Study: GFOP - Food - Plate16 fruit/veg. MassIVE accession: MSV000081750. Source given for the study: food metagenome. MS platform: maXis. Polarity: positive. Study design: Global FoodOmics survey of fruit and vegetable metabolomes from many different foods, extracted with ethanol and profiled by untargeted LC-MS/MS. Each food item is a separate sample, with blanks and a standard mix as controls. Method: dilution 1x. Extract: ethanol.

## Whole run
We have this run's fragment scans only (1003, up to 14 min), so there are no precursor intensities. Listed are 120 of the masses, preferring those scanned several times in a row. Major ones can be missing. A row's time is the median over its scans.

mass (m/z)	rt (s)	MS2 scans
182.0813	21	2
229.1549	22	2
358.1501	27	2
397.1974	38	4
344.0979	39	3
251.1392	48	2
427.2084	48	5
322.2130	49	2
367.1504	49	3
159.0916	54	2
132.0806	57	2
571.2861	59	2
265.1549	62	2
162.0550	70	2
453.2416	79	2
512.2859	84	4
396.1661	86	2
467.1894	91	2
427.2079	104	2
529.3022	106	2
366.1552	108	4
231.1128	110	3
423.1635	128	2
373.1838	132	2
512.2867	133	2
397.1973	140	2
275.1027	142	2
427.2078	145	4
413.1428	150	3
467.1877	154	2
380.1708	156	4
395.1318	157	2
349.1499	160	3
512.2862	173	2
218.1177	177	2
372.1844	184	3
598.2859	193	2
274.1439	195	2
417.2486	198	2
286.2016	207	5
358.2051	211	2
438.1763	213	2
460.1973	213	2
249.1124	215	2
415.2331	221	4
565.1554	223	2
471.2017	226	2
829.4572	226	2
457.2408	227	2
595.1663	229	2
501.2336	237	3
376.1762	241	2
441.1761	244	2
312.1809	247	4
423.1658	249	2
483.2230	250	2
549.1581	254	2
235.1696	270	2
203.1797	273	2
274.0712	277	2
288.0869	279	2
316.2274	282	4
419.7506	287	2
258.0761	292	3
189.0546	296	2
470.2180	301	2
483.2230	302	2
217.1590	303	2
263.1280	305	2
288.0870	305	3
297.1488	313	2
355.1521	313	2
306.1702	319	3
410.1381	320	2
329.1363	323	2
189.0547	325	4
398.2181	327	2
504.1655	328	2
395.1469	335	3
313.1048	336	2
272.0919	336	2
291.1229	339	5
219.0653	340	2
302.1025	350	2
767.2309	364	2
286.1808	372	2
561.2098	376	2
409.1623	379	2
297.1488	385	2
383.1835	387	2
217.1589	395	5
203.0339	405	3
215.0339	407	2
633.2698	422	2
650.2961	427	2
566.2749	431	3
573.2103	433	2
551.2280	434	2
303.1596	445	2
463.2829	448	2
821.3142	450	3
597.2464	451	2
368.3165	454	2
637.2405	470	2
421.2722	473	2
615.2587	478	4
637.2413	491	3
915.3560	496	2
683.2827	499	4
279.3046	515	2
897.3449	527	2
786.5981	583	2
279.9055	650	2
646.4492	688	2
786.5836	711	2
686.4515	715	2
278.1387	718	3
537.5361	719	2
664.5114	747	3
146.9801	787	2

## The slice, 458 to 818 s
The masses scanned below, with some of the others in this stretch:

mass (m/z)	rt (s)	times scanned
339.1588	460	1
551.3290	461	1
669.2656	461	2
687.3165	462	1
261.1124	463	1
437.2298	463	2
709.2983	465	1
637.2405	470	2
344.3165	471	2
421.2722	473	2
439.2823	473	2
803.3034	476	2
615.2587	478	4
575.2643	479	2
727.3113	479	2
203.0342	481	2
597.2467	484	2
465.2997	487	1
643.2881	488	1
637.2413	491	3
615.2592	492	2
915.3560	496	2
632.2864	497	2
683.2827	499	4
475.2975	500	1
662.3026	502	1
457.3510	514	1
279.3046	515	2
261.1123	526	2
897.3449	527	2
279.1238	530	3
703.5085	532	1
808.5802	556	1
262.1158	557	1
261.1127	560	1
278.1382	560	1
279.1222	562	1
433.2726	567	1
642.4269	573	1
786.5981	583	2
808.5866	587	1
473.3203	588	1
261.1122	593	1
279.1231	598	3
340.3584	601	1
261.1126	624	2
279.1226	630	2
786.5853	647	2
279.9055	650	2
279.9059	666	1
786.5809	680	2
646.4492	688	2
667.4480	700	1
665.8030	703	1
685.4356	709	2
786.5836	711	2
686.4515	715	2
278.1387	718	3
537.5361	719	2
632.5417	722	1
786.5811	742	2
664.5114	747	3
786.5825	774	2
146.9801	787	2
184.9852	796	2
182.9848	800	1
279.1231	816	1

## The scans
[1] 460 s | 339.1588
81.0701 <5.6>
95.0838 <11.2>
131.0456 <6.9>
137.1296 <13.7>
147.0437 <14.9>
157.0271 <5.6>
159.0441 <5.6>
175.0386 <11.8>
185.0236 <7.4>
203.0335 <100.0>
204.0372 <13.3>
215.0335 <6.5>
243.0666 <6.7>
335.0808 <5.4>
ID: Assigned product ions: 203.0335 C11H7O4+, 147.0437 C9H7O2+. [M+H]+ of C21H22O4; probably 8-geranyloxypsoralen, CC(C)=CCCC(C)=CCOc1c2occc2cc2ccc(=O)oc12 or a near isomer.
Structure candidates for C21H22O4 [M+H]+, most likely first:
- 8-geranyloxypsoralen, CC(C)=CCCC(C)=CCOc1c2occc2cc2ccc(=O)oc12: 0.26
- CC1=C(COc2c3occc3cc3ccc(=O)oc23)CC(C)(C)CC1: 0.08
- something else: 0.66

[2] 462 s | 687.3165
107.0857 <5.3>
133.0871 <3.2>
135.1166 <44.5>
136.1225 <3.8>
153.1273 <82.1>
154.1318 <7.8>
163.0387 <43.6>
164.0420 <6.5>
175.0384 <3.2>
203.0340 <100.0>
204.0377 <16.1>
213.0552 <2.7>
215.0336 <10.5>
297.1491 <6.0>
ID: Fragment formulas: 203.0340 C11H7O4+, 163.0387 C9H7O3+, 153.1273 C10H17O+, 135.1166 C10H15+. Best ion formula, uncertain: C40H47O10+.

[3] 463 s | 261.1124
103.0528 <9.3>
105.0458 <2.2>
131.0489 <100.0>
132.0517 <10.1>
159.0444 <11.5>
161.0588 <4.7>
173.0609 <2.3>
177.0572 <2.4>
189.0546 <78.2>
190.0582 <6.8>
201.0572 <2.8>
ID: Fragment formulas: 189.0546 C11H9O3+, 131.0489 C9H7O+. Likely formula C15H16O4 ([M+H]+, ion C15H17O4+). Class: Coumarins and derivatives.
Structure candidates, most likely first:
- Meranzin, COc1ccc2ccc(=O)oc2c1CC(O)C(C)(C)O as [M+H-H2O]+: 0.13
- Isomeranzin, COc1ccc2ccc(=O)oc2c1CC(=O)C(C)C as [M+H]+: 0.09
- Meranzin, COc1ccc2ccc(=O)oc2c1CC1OC1(C)C as [M+H]+: 0.08
- something else: 0.70

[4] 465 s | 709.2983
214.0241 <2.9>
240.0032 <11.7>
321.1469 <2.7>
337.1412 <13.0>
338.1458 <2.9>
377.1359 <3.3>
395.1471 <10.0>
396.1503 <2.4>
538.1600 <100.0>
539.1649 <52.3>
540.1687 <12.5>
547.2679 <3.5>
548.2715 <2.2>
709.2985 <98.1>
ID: Likely formula C40H46O10 ([M+Na]+, ion C40H46NaO10+).
Structure candidates for C40H46O10 [M+Na]+, most likely first:
- CC(=CCOc1c2c(cc3occc13)OC1(C=C2)OC(CCC(C)=CCOc2ccc3ccc(=O)oc3c2)C(C)(C)O1)CCC(O)C(C)(C)O (in silico): 0.11
- something else: 0.89

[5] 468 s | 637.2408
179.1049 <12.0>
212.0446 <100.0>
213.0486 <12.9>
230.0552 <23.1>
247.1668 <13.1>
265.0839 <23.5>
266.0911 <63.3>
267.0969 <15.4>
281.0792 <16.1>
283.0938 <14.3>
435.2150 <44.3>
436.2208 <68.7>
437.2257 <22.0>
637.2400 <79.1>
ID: Best ion formula, uncertain: C36H38NaO9+.

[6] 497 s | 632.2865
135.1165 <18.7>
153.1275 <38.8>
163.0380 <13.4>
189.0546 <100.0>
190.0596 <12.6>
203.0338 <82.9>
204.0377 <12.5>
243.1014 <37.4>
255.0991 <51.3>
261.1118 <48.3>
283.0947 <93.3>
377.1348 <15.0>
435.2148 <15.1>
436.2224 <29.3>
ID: Best ion formula, uncertain: C36H42NO9+. This ion alone may not settle the call.

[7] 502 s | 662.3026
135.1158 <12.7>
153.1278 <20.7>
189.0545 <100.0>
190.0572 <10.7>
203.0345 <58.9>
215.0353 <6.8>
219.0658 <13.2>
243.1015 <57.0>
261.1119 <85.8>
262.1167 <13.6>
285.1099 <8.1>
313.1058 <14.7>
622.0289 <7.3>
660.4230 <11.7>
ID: Assigned product ions: 261.1119 C15H17O4+, 203.0345 C11H7O4+, 189.0545 C11H9O3+. Best ion formula, uncertain: C30H48NO15+.

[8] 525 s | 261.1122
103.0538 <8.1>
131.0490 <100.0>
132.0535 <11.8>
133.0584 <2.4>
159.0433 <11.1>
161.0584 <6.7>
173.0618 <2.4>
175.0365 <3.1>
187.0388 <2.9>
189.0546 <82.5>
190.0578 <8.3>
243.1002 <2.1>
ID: Assigned ions: 189.0546 C11H9O3+, 159.0433 C10H7O2+, 131.0490 C9H7O+, 103.0538 C8H7+. Likely formula C15H16O4 ([M+H]+, ion C15H17O4+). Class: Coumarins and derivatives.
Structure candidates, most likely first:
- Meranzin, COc1ccc2ccc(=O)oc2c1CC(O)C(C)(C)O as [M+H-H2O]+: 0.13
- Isomeranzin, COc1ccc2ccc(=O)oc2c1CC(=O)C(C)C as [M+H]+: 0.09
- Meranzin, COc1ccc2ccc(=O)oc2c1CC1OC1(C)C as [M+H]+: 0.08
- something else: 0.70

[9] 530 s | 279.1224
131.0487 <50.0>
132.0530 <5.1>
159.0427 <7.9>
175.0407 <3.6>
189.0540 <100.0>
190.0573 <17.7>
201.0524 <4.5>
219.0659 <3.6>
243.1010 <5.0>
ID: Meranzin, C15H18O5, [M+H]+, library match (level 2). SMILES c1cc2ccc(=O)oc2c(CC(O)C(C)(C)O)c1OC

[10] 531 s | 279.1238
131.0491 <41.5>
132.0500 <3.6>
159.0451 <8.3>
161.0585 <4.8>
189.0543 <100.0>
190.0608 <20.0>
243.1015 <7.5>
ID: Assigned ions: 243.1015 C15H15O3+, 189.0543 C11H9O3+, 131.0491 C9H7O+. Neutral formula C15H18O5 ([M+H]+); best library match Meranzin, SMILES COc1ccc2ccc(=O)oc2c1CC(O)C(C)(C)O.

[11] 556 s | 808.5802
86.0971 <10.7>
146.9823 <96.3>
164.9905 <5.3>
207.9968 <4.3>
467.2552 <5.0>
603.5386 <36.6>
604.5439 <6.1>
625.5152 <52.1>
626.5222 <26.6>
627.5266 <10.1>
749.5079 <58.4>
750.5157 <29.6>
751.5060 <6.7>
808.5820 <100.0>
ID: Fragments: 749.5079 C41H75NaO8P+, 146.9823 C2H5NaO4P+. Likely formula C44H84NO8P ([M+Na]+, ion C44H84NNaO8P+). Class: Glycerophospholipids.

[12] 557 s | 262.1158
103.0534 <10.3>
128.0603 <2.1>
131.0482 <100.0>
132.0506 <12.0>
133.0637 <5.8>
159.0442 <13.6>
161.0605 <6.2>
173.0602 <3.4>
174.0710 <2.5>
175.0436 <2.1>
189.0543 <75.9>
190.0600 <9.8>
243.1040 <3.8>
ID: Ion formula C15H17O4+; adduct and structure open. Class: Coumarins and derivatives. What was isolated is the M+1 isotope of that ion.

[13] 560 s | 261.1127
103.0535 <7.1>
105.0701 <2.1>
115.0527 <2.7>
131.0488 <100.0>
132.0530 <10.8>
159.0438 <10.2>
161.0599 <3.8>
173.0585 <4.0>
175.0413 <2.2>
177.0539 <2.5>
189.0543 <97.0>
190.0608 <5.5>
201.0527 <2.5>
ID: Peaks explained: 189.0543 C11H9O3+, 159.0438 C10H7O2+, 131.0488 C9H7O+, 103.0535 C8H7+. Likely formula C15H16O4 ([M+H]+, ion C15H17O4+). Class: Coumarins and derivatives.
Structure candidates, most likely first:
- Meranzin, COc1ccc2ccc(=O)oc2c1CC(O)C(C)(C)O as [M+H-H2O]+: 0.13
- Isomeranzin, COc1ccc2ccc(=O)oc2c1CC(=O)C(C)C as [M+H]+: 0.09
- Meranzin, COc1ccc2ccc(=O)oc2c1CC1OC1(C)C as [M+H]+: 0.08
- something else: 0.70

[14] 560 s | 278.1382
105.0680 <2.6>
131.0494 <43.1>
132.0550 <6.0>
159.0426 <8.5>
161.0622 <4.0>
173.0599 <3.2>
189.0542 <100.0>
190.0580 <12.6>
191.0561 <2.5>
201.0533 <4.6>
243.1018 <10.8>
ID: Fragments: 243.1018 C15H15O3+, 189.0542 C11H9O3+, 131.0494 C9H7O+. Likely formula C15H16O4 ([M+NH4]+, ion C15H20NO4+).
Structure candidates for C15H16O4 [M+NH4]+, most likely first:
- Isomeranzin, COc1ccc2ccc(=O)oc2c1CC(=O)C(C)C: 0.14
- Meranzin, COc1ccc2ccc(=O)oc2c1CC1OC1(C)C: 0.07
- something else: 0.79

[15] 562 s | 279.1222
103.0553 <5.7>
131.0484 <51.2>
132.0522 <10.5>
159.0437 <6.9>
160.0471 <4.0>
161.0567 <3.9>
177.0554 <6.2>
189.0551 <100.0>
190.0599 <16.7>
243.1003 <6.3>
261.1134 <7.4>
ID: Assigned ions: 189.0551 C11H9O3+, 131.0484 C9H7O+. Level 2: Meranzin | C15H18O5 | [M+H]+ | COc1ccc2ccc(=O)oc2c1CC(O)C(C)(C)O. Compound class: Phenylpropanoids and polyketides > Coumarins and derivatives.

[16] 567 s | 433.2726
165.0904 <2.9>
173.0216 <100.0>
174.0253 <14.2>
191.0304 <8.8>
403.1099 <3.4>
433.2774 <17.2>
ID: Best ion formula, uncertain: C27H38NaO3+. This ion alone may not settle the call.

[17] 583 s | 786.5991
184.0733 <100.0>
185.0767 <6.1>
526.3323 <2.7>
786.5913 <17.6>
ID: Ion formula C44H85NO8P+; adduct and structure open. Class: Glycerophospholipids.

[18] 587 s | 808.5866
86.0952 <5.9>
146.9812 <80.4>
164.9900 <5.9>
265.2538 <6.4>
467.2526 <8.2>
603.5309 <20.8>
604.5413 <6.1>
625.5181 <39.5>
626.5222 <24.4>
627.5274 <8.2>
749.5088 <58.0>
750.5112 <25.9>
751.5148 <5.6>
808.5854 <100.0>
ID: Assigned ions: 749.5088 C41H75NaO8P+, 626.5222 C35H74NNaO4P+, 146.9812 C2H5NaO4P+. Likely formula C44H84NO8P ([M+Na]+, ion C44H84NNaO8P+). Class: Glycerophospholipids.

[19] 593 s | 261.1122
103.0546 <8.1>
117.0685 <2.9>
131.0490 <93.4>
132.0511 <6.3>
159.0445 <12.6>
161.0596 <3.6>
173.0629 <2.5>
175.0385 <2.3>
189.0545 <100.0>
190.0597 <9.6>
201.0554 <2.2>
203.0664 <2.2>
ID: Assigned ions: 189.0545 C11H9O3+, 159.0445 C10H7O2+, 131.0490 C9H7O+, 103.0546 C8H7+. Likely formula C15H16O4 ([M+H]+, ion C15H17O4+). Class: Coumarins and derivatives.
Structure candidates, most likely first:
- Meranzin, COc1ccc2ccc(=O)oc2c1CC(O)C(C)(C)O as [M+H-H2O]+: 0.13
- Isomeranzin, COc1ccc2ccc(=O)oc2c1CC(=O)C(C)C as [M+H]+: 0.09
- Meranzin, COc1ccc2ccc(=O)oc2c1CC1OC1(C)C as [M+H]+: 0.08
- something else: 0.70

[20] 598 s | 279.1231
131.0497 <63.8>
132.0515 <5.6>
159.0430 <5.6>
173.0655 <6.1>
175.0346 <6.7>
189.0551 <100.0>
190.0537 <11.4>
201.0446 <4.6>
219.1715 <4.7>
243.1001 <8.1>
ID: Best ion formula, uncertain: C15H19O5+. This ion alone may not settle the call.

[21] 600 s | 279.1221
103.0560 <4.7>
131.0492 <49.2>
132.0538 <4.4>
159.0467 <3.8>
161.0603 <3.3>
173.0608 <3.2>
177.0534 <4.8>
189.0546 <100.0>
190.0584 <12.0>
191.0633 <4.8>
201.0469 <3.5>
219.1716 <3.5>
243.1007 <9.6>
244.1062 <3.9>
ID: The precursor loses H4O2 (two waters) to 243.1007. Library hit: Meranzin; C15H18O5; [M+H]+; COc1ccc2ccc(=O)oc2c1CC(O)C(C)(C)O.

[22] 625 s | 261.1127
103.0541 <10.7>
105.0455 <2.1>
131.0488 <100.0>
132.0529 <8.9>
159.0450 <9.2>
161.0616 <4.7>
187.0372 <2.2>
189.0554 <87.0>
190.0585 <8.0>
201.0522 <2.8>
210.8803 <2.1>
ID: Assigned ions: 189.0554 C11H9O3+, 131.0488 C9H7O+, 103.0541 C8H7+. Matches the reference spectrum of Meranzin. Formula C15H18O5, ion [M+H-H2O]+, structure COc1ccc2ccc(=O)oc2c1CC(O)C(C)(C)O. Compound class: Phenylpropanoids and polyketides / Coumarins and derivatives.

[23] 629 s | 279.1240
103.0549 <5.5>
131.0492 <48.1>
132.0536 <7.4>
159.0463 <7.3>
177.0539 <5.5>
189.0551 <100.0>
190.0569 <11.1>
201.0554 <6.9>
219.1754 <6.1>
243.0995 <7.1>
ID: Fragments: 201.0554 C12H9O3+, 189.0551 C11H9O3+, 177.0539 C10H9O3+, 131.0492 C9H7O+. C15H18O5, seen as [M+H]+. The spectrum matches Meranzin, COc1ccc2ccc(=O)oc2c1CC(O)C(C)(C)O (MSI level 2).

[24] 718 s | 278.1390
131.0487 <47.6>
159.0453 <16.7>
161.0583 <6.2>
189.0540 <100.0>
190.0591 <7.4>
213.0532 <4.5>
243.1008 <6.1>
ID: Fragments: 189.0540 C11H9O3+, 131.0487 C9H7O+. Likely formula C15H16O4 ([M+NH4]+, ion C15H20NO4+).
Structure candidates for C15H16O4 [M+NH4]+, most likely first:
- Isomeranzin, COc1ccc2ccc(=O)oc2c1CC(=O)C(C)C: 0.14
- Meranzin, COc1ccc2ccc(=O)oc2c1CC1OC1(C)C: 0.07
- something else: 0.79

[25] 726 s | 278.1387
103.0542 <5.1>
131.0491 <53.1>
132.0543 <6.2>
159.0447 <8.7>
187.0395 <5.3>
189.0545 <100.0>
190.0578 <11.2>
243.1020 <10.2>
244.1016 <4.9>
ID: Fragment formulas: 243.1020 C15H15O3+, 189.0545 C11H9O3+, 131.0491 C9H7O+. Likely formula C15H16O4 ([M+NH4]+, ion C15H20NO4+). Class: Coumarins and derivatives.
Structure candidates for C15H16O4 [M+NH4]+, most likely first:
- Isomeranzin, COc1ccc2ccc(=O)oc2c1CC(=O)C(C)C: 0.14
- Meranzin, COc1ccc2ccc(=O)oc2c1CC1OC1(C)C: 0.07
- something else: 0.79

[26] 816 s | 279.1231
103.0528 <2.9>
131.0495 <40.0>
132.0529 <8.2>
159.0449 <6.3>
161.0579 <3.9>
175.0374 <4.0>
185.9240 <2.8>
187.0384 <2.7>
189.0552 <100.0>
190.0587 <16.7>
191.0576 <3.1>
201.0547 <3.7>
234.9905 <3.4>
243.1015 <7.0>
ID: Ion formula C15H19O5+; adduct and structure open. This ion alone may not settle the call.

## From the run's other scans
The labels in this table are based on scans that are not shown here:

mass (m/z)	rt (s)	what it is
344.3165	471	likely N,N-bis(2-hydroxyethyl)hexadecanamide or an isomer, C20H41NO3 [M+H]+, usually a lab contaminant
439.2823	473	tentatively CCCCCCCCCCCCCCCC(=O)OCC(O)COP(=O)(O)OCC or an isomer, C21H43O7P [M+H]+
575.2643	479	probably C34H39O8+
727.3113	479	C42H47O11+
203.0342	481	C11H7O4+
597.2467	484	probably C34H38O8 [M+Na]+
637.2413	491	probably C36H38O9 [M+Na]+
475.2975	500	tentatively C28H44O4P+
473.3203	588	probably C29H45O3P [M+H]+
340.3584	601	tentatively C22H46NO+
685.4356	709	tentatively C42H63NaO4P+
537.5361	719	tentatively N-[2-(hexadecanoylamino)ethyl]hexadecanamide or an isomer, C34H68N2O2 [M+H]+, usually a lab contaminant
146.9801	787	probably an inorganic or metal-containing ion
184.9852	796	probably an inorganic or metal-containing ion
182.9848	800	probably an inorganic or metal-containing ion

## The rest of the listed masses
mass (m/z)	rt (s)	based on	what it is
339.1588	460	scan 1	likely 8-geranyloxypsoralen or an isomer, C21H22O4 [M+H]+
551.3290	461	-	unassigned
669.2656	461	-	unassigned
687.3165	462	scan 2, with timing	probably [M+H]+ of the molecule that gives 709.2983 (C40H46O10)
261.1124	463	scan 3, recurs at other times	probably C15H16O4 [M+H]+ (perhaps background, or a peak's tail)
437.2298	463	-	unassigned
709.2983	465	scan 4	probably C40H46O10 [M+Na]+
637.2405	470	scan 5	tentatively C36H38NaO9+
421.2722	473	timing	probably [M+H-H2O]+ of the molecule that gives 439.2823 (tentatively CCCCCCCCCCCCCCCC(=O)OCC(O)COP(=O)(O)OCC or an isomer)
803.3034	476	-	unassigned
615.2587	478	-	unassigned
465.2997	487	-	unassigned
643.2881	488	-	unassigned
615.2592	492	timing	probably [M+H]+ of the molecule that gives 637.2413 (C36H38O9)
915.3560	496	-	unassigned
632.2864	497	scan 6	tentatively C36H42NO9+
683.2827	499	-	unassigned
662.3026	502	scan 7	tentatively C30H48NO15+
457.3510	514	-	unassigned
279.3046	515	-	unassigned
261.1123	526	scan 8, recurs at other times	probably C15H16O4 [M+H]+ (perhaps background, or a peak's tail)
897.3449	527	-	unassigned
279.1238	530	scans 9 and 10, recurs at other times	putatively Meranzin, C15H18O5 [M+H]+ (perhaps background, or a peak's tail)
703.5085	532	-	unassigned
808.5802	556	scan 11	probably C44H84NO8P [M+Na]+
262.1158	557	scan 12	perhaps an isotope peak of C15H17O4+
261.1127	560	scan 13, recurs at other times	probably C15H16O4 [M+H]+ (perhaps background, or a peak's tail)
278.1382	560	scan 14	probably C15H16O4 [M+NH4]+
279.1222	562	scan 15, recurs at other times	putatively Meranzin, C15H18O5 [M+H]+ (perhaps background, or a peak's tail)
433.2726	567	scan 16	tentatively C27H38NaO3+
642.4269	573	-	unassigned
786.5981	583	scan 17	C44H85NO8P+
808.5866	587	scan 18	probably C44H84NO8P [M+Na]+
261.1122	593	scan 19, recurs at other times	probably C15H16O4 [M+H]+ (perhaps background, or a peak's tail)
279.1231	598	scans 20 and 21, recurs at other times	putatively Meranzin, C15H18O5 [M+H]+ (perhaps background, or a peak's tail)
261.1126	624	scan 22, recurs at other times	putatively Meranzin, C15H18O5 [M+H-H2O]+ (perhaps background, or a peak's tail)
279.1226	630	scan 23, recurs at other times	putatively Meranzin, C15H18O5 [M+H]+ (perhaps background, or a peak's tail)
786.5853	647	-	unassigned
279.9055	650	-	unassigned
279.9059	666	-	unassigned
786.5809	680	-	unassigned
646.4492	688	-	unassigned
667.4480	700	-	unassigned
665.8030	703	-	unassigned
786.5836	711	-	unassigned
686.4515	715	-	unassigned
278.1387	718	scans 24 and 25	probably C15H16O4 [M+NH4]+
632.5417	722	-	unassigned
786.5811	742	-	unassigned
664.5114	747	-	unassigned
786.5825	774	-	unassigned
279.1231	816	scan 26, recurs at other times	probably C15H19O5+ (perhaps background, or a peak's tail)

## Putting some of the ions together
- At 465 s, 2 masses probably come from one molecule, C40H46O10: 709.2983 [M+Na]+ and 687.3165 [M+H]+.
- At 473 s, 2 masses probably come from one molecule, tentatively CCCCCCCCCCCCCCCC(=O)OCC(O)COP(=O)(O)OCC or an isomer (C21H43O7P): 439.2823 [M+H]+ and 421.2722 [M+H-H2O]+.
- At 491 s, 2 masses probably come from one molecule, C36H38O9: 637.2413 [M+Na]+ and 615.2592 [M+H]+.